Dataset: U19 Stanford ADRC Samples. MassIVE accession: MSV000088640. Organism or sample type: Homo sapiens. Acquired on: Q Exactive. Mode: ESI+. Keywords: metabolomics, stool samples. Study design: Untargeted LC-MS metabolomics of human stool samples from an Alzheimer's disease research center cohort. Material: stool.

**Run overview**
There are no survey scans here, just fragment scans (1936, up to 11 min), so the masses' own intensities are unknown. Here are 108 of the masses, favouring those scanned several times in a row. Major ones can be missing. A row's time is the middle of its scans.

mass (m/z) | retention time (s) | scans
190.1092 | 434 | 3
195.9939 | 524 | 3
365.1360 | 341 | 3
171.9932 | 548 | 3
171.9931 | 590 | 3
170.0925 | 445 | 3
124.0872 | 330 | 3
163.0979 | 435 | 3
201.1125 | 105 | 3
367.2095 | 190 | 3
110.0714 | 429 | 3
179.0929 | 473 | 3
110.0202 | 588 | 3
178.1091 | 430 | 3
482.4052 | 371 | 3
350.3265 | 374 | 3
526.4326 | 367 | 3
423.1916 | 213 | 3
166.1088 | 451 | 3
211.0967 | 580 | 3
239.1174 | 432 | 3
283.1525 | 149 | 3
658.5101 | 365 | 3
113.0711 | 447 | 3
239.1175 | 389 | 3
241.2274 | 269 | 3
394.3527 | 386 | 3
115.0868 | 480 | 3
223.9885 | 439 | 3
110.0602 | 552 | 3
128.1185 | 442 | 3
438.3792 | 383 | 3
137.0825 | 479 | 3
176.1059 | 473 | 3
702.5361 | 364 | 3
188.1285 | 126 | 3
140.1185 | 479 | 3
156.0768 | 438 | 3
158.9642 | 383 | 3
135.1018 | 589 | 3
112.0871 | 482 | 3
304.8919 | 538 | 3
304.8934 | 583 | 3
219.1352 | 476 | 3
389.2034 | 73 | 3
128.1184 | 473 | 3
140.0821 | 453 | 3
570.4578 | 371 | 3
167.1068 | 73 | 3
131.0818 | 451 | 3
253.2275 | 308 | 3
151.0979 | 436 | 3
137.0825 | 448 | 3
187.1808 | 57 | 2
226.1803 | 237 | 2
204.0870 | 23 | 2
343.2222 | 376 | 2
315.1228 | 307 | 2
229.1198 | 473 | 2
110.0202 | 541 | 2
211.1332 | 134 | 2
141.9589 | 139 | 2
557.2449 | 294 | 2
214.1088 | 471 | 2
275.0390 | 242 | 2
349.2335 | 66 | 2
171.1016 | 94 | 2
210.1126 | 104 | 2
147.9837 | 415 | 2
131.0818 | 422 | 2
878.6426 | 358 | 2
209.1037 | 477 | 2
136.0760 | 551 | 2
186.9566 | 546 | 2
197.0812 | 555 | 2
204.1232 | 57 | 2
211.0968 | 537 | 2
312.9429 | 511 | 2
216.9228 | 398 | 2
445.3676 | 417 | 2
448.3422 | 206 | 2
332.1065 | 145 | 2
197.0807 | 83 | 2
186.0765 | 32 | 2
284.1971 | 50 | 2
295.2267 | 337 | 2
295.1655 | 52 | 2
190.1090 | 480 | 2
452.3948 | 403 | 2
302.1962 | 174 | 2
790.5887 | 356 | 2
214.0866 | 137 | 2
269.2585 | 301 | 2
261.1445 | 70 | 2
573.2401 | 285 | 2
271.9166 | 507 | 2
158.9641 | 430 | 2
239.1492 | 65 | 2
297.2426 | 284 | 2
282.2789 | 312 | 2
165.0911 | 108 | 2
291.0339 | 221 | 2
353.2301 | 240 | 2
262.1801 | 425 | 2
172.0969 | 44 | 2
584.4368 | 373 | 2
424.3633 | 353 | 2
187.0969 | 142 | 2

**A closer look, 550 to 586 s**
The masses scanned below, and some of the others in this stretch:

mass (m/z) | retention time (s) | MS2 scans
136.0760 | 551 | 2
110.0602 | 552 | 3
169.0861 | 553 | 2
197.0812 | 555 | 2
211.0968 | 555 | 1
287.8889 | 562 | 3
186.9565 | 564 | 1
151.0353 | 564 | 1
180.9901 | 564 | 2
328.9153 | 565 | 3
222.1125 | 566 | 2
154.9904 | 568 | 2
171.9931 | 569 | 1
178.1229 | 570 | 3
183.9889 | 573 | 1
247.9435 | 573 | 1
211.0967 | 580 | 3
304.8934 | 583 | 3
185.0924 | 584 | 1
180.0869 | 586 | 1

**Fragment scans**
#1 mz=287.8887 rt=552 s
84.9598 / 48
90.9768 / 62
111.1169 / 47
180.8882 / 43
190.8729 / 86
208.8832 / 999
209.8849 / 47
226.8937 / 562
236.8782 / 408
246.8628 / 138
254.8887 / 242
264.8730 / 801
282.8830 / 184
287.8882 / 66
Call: Likely inorganic or metal-containing ion. Confidence 0.80.

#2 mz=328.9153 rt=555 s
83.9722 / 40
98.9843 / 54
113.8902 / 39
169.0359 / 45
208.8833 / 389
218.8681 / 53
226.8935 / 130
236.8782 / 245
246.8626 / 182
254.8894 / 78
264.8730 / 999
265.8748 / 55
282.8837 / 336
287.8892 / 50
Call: Likely inorganic or metal-containing ion. Confidence 0.80.

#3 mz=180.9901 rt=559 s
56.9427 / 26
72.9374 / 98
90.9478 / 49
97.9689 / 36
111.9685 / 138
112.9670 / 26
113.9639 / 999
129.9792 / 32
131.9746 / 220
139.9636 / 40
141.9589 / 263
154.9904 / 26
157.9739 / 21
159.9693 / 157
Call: Likely inorganic or metal-containing ion. Confidence 0.80.

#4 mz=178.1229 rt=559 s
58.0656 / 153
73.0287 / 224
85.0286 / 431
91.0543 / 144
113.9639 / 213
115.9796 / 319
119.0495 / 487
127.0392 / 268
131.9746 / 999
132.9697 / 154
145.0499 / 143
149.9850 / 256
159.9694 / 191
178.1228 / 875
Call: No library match. No formula scored well. Precursor loses C3H9N to 119.0495. By mass alone: 91.0543 C7H7+, 58.0656 C3H8N+.

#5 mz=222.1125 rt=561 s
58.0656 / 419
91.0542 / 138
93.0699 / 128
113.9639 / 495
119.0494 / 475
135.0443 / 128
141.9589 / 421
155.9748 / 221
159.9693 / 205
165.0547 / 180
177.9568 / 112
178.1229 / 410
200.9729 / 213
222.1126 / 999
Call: Ion formula C12H16NO3+; adduct and structure open. Confidence 1.00.
Annotated peaks:
m/z 222.1126 C12H16NO3+ (precursor)
m/z 178.1229 C11H16NO+ (CO2 lost)
m/z 165.0547 C9H9O3+ (C3H7N lost)
m/z 135.0443 C8H7O2+ (C4H9NO lost)
m/z 119.0494 C8H7O+
m/z 93.0699 C7H9+
m/z 91.0542 C7H7+
m/z 58.0656 C3H8N+

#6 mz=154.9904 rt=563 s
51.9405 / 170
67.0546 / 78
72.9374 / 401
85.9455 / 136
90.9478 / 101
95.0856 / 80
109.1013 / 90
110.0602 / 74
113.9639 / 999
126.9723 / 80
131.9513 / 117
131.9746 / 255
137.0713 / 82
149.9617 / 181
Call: Likely inorganic or metal-containing ion. Confidence 0.80.

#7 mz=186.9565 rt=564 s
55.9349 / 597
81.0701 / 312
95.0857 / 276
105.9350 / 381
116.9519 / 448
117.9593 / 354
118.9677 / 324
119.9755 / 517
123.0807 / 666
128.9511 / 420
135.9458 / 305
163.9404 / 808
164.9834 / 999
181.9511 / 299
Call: Likely inorganic or metal-containing ion. Confidence 0.80.

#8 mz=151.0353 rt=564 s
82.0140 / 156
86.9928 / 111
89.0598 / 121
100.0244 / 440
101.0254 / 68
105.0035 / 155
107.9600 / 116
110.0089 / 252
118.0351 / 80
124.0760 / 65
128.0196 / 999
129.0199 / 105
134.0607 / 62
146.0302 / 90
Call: Reads as magnesium adduct ion (MgC5H7N2O2+). Confidence 0.79.

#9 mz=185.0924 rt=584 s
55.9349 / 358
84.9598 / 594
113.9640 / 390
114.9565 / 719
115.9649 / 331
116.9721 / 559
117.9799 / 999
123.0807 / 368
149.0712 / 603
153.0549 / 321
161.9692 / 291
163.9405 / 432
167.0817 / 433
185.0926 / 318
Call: Tentative composition C8H13N2O3+. The call may need more than this one scan. Some main peaks are unassigned, so the spectrum may be mixed.

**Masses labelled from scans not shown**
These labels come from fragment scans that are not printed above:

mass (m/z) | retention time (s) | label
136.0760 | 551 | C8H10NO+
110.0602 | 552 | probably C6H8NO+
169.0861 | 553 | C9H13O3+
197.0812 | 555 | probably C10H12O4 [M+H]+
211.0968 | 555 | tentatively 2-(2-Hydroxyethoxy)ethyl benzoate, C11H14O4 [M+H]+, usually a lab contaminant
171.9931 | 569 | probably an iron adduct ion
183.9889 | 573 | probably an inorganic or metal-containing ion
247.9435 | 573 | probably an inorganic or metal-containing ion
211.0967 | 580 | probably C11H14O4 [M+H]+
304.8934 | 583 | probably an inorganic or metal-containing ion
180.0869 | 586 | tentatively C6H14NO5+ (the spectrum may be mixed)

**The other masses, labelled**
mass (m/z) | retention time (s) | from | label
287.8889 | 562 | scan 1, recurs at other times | probably an inorganic or metal-containing ion (perhaps background, or a peak's tail)
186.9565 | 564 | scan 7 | probably an inorganic or metal-containing ion
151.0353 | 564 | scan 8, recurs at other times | probably a magnesium adduct ion (perhaps background, or a peak's tail)
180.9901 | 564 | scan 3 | probably an inorganic or metal-containing ion
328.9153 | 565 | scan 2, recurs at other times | probably an inorganic or metal-containing ion (perhaps background, or a peak's tail)
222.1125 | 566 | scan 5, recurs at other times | C12H16NO3+ (perhaps background, or a peak's tail)
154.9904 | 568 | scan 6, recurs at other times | probably an inorganic or metal-containing ion (perhaps background, or a peak's tail)
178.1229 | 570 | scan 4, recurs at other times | unknown (perhaps background, or a peak's tail)
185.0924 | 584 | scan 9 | tentatively C8H13N2O3+ (the spectrum may be mixed)